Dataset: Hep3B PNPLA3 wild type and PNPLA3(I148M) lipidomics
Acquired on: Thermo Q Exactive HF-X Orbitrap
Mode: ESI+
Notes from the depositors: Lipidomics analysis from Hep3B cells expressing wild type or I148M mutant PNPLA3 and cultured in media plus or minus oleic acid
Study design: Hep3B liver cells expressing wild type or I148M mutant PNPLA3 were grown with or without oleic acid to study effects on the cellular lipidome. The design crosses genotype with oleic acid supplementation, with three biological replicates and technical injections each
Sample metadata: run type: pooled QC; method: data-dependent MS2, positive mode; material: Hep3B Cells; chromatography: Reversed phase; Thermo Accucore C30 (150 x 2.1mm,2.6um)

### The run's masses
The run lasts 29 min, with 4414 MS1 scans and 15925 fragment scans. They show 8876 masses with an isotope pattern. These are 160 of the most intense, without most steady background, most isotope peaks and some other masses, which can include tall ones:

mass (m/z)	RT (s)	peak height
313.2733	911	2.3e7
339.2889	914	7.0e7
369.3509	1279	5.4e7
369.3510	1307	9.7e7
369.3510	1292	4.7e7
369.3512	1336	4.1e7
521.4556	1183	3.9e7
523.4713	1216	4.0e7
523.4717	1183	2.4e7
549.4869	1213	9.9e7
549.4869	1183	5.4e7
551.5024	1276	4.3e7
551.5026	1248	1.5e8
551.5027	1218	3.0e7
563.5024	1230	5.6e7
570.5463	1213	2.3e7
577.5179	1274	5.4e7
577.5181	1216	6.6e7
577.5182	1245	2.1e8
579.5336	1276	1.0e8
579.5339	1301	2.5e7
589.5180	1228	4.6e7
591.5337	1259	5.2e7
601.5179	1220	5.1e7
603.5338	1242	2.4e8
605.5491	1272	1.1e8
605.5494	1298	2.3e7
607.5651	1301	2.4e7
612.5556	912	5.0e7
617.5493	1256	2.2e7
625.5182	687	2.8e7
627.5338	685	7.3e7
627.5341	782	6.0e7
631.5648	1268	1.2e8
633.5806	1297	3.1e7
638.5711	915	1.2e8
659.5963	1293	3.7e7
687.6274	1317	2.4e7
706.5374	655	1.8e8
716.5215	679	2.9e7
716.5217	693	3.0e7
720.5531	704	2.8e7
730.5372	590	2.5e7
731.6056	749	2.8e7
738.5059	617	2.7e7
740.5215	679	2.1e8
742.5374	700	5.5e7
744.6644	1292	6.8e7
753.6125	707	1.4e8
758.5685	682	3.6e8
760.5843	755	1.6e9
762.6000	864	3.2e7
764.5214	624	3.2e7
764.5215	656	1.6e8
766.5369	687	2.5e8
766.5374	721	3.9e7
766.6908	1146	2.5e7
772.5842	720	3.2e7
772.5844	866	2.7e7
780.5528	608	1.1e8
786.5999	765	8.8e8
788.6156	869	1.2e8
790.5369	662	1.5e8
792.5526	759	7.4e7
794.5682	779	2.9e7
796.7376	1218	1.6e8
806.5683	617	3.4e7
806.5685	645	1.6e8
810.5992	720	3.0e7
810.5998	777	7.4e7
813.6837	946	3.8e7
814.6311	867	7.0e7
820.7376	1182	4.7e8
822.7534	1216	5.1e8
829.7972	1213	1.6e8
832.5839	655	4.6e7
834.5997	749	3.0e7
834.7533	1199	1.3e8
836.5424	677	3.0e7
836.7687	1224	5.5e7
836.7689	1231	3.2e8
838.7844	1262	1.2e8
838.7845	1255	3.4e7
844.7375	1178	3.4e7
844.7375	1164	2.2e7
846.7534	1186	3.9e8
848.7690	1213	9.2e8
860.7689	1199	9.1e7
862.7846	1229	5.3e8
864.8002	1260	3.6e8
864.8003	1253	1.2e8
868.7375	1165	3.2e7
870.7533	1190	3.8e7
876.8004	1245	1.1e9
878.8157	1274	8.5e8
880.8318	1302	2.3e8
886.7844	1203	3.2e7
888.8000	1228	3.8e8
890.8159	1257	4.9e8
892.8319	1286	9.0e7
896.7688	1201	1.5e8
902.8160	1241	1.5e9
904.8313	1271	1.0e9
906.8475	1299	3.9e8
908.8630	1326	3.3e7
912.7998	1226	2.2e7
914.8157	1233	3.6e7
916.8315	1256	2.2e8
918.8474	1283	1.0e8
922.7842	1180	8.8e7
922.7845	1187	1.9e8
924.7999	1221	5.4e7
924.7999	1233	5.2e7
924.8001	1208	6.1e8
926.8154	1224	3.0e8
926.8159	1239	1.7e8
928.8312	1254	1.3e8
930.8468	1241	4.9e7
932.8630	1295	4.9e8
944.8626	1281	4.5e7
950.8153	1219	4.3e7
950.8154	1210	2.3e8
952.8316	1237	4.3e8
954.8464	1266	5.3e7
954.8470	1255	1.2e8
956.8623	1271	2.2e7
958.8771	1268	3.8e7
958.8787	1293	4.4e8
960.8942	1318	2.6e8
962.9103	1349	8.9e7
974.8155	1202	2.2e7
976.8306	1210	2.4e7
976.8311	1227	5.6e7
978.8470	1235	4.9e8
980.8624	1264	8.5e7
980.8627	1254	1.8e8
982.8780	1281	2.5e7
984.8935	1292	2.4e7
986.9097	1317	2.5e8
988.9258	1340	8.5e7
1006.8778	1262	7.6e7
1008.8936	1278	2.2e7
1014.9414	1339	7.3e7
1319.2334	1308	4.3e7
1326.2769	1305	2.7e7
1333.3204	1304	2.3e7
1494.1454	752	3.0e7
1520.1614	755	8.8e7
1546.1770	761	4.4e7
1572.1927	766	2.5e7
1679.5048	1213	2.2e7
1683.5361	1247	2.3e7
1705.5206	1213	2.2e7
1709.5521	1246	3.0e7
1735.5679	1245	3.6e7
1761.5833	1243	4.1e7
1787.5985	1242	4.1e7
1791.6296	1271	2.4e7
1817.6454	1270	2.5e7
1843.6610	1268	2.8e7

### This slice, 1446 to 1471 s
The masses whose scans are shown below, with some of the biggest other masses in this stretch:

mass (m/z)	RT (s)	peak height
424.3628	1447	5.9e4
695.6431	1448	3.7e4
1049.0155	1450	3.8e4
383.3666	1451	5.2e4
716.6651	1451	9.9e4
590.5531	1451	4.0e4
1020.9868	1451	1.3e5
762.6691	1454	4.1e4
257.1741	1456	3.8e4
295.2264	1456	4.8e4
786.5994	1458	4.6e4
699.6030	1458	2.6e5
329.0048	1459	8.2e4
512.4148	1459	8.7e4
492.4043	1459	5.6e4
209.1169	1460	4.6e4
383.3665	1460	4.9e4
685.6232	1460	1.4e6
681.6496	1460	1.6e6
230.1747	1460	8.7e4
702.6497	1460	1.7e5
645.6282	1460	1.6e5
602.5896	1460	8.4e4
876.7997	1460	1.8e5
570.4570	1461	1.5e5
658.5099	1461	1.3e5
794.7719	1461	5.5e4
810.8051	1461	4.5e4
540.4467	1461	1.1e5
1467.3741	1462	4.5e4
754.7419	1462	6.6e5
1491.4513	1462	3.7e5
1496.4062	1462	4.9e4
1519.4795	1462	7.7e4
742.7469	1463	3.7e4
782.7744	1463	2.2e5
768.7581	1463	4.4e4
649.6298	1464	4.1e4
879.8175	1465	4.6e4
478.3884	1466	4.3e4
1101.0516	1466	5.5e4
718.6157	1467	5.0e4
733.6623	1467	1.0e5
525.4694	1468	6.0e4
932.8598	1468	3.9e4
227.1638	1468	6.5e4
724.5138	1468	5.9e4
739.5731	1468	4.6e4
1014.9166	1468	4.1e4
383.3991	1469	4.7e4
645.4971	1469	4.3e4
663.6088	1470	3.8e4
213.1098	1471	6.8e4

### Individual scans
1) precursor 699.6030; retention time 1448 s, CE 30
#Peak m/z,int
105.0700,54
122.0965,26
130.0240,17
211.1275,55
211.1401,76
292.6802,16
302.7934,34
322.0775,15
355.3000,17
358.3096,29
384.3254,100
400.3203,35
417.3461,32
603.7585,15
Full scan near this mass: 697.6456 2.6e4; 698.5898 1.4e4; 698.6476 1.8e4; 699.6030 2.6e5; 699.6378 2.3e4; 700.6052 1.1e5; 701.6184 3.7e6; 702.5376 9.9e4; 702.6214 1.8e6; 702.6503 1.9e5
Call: No confident formula. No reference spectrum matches.

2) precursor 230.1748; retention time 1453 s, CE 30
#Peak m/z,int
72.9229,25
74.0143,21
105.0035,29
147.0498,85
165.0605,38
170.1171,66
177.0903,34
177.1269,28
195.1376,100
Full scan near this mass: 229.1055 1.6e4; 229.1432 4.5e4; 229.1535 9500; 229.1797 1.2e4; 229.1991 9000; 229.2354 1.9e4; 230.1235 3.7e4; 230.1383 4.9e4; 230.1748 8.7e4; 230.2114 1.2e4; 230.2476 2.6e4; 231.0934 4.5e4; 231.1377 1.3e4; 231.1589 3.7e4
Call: Best ion formula, uncertain: C12H24NO3+. The spectrum may be mixed.
Annotated peaks: 195.1376 C12H19O2+ loss of H2O + NH3; 177.1269 C12H17O+ loss of 2 H2O + NH3; 170.1171 C9H16NO2+ loss of C3H8O

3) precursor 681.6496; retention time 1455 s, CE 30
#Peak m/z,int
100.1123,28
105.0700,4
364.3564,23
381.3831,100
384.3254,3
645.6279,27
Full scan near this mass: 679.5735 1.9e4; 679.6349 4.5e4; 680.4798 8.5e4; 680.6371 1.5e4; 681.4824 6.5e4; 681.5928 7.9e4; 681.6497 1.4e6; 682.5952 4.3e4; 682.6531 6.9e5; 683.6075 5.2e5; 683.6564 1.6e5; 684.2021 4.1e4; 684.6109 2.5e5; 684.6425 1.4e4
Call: The ion is C42H85N2O4+.

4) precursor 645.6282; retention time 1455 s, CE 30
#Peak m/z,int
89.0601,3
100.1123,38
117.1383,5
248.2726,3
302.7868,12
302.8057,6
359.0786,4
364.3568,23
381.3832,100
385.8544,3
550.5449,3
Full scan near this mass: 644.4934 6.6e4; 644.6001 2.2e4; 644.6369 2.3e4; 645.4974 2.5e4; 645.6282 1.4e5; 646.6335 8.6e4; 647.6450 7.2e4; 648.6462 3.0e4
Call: The ion is C42H81N2O2+.

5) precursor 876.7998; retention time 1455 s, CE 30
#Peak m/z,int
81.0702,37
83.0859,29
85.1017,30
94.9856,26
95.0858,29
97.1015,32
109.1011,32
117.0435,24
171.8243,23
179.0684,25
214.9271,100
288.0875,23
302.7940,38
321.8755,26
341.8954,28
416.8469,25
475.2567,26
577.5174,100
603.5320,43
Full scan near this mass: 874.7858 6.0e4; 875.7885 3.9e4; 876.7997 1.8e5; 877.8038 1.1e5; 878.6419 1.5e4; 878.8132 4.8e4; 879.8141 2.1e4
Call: Best ion formula, uncertain: C55H106NO6+.

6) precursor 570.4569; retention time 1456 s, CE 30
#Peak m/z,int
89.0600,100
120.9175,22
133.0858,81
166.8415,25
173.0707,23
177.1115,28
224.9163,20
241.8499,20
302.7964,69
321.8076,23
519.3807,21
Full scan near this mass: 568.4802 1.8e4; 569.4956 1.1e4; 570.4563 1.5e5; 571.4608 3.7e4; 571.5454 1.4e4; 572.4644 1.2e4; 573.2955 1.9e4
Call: Best ion formula, uncertain: C29H64NO9+. This spectrum alone may not be enough to confirm it. Much of the strong signal is not assigned to this ion.

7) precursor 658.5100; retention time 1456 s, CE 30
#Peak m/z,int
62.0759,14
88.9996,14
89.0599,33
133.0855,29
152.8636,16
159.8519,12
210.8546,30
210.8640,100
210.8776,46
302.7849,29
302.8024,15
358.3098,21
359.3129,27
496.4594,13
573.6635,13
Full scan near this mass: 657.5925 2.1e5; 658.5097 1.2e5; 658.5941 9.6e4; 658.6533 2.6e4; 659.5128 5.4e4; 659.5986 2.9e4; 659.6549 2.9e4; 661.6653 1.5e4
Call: No confident formula. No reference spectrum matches. The spectrum may be mixed.

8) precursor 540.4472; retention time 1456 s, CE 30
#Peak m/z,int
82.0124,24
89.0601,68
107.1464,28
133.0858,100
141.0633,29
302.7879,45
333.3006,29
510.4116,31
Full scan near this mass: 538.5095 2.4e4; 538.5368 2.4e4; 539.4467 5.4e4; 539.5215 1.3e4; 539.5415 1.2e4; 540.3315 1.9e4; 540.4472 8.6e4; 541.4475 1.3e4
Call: No confident formula. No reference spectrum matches.

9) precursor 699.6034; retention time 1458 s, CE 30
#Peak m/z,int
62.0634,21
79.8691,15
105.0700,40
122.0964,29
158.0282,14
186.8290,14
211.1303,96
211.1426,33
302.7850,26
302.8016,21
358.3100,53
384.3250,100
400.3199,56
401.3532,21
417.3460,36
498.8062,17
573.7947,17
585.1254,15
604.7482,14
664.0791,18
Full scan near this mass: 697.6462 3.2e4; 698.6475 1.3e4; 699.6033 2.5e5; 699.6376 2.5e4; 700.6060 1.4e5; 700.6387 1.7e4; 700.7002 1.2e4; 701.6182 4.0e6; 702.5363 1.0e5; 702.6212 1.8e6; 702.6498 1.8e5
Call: No confident formula. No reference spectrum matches.

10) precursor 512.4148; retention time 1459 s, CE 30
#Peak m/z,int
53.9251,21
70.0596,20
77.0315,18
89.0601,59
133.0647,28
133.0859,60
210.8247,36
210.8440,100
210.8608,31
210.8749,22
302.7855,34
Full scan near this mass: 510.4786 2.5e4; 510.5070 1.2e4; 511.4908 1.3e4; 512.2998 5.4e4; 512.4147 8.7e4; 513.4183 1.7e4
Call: Best ion formula, uncertain: C26H58NO8+. Much of the strong signal is not assigned to this ion.

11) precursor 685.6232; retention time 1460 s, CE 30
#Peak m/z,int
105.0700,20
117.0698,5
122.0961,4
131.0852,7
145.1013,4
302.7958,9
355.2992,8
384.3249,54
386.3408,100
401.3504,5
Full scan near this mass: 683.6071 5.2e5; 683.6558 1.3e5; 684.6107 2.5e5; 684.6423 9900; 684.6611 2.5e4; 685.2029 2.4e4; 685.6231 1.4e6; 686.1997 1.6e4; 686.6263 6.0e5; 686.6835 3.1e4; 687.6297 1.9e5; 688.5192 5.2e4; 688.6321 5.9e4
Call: Best ion formula, uncertain: C44H81N2O3+.

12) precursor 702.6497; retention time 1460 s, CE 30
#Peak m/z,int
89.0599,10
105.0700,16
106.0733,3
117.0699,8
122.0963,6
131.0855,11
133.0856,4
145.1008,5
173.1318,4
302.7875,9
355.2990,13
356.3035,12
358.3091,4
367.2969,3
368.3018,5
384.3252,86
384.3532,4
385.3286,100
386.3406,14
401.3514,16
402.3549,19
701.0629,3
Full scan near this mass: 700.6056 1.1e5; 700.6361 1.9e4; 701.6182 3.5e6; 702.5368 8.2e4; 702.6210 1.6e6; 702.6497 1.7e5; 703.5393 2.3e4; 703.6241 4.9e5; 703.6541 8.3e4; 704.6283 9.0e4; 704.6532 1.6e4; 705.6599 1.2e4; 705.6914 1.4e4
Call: No confident formula. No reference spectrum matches. The spectrum may be mixed.

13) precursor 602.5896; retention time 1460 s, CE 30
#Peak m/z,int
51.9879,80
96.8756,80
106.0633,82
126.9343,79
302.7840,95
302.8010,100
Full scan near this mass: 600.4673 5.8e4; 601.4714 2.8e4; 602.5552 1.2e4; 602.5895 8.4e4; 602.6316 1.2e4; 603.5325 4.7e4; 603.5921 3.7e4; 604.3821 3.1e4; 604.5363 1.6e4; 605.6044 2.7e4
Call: Likely inorganic or metal-containing ion.

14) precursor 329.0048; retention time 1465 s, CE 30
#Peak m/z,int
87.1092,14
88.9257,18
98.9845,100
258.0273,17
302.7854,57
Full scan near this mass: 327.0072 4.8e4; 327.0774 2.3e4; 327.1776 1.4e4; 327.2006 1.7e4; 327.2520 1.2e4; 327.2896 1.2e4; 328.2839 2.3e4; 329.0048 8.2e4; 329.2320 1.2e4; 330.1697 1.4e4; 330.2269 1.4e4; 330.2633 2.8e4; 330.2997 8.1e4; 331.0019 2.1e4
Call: Likely inorganic or metal-containing ion.

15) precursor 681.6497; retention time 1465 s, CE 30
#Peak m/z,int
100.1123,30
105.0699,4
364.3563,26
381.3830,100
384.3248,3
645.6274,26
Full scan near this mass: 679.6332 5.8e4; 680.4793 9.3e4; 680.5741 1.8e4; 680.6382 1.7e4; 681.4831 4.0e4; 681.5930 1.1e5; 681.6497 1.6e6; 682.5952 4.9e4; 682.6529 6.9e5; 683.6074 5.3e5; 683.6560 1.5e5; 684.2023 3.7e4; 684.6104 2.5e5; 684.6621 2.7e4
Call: The ion is C42H85N2O4+.

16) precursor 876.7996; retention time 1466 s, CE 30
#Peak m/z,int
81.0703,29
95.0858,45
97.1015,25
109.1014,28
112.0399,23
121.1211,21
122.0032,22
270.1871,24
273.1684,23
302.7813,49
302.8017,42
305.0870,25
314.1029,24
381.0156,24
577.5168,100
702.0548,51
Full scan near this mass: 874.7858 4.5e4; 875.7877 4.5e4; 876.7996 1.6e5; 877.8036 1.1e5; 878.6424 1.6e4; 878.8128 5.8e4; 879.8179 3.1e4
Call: The ion is C55H106NO6+. This scan alone may not settle the call.

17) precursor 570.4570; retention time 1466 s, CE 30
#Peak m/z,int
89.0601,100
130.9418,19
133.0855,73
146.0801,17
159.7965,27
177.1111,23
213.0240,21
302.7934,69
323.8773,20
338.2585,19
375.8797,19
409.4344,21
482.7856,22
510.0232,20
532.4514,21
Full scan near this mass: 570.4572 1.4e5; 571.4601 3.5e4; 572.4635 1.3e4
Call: Best ion formula, uncertain: C29H64NO9+. This spectrum alone may not be enough to confirm it.

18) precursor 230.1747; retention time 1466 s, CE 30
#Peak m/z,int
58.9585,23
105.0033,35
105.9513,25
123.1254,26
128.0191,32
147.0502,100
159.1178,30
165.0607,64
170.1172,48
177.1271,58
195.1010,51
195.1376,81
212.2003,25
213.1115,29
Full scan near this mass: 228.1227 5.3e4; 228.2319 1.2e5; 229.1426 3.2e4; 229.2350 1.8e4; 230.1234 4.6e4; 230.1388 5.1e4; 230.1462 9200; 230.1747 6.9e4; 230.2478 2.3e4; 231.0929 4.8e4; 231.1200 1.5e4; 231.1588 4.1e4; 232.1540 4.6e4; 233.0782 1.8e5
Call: Best ion formula, uncertain: C12H24NO3+. Much of the strong signal is not assigned to this ion. The spectrum may be mixed.

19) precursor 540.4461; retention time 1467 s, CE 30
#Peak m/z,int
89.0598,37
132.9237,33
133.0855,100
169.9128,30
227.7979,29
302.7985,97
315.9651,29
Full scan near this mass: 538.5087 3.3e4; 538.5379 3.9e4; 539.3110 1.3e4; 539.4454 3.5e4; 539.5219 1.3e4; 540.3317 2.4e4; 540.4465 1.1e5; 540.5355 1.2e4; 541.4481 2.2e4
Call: Best ion formula, uncertain: C28H62NO8+. Much of the strong signal is not assigned to this ion.

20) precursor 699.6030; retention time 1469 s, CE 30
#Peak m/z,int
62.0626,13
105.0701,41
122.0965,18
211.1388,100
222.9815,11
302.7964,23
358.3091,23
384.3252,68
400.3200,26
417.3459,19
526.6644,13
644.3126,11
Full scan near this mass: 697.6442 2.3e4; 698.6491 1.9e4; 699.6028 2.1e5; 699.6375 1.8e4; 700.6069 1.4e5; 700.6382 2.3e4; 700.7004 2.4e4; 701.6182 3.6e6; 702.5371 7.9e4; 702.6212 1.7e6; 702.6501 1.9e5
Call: No confident formula. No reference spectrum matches.

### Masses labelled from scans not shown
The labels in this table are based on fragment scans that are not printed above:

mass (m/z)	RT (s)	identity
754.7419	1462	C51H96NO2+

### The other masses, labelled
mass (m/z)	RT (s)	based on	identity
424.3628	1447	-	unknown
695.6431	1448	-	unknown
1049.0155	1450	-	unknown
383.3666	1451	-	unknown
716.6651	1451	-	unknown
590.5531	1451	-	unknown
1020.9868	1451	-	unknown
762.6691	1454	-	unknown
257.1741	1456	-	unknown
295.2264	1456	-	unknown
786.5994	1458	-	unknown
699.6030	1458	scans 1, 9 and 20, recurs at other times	unknown (perhaps background, or a peak's tail)
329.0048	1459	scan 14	probably an inorganic or metal-containing ion
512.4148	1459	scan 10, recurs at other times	tentatively C26H58NO8+ (the spectrum may be mixed) (perhaps background, or a peak's tail)
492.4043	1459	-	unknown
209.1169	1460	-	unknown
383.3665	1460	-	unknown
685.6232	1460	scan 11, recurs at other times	tentatively C44H81N2O3+ (perhaps background, or a peak's tail)
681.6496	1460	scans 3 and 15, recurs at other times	probably C42H85N2O4+ (perhaps background, or a peak's tail)
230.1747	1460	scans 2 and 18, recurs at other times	tentatively C12H24NO3+ (the spectrum may be mixed) (perhaps background, or a peak's tail)
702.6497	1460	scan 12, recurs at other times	unknown (perhaps background, or a peak's tail)
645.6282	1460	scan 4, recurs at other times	probably C42H81N2O2+ (perhaps background, or a peak's tail)
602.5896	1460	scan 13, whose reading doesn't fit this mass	unknown
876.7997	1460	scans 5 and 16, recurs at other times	tentatively C55H106NO6+ (perhaps background, or a peak's tail)
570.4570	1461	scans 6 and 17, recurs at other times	tentatively C29H64NO9+ (the spectrum may be mixed) (perhaps background, or a peak's tail)
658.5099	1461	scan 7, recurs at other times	unknown (perhaps background, or a peak's tail)
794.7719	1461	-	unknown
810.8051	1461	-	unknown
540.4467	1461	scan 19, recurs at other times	tentatively C28H62NO8+ (the spectrum may be mixed) (perhaps background, or a peak's tail)
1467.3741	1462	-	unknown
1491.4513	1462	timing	probably [2M+NH4]+ of the molecule that gives 754.7419 (C51H92O2)
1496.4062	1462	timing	probably [2M+Na]+ of the molecule that gives 754.7419 (C51H92O2)
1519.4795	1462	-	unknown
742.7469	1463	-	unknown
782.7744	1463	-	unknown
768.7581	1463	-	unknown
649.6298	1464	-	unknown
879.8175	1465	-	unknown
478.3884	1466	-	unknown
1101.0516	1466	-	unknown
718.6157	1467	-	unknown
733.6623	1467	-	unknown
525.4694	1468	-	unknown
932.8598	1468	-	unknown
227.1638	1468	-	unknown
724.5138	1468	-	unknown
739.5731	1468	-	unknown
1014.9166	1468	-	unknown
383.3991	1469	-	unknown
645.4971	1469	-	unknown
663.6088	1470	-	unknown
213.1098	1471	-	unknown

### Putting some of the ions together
- At 1462 s, 3 masses probably come from one molecule, C51H92O2: 754.7419 [M+NH4]+, 1496.4062 [2M+Na]+ and 1491.4513 [2M+NH4]+.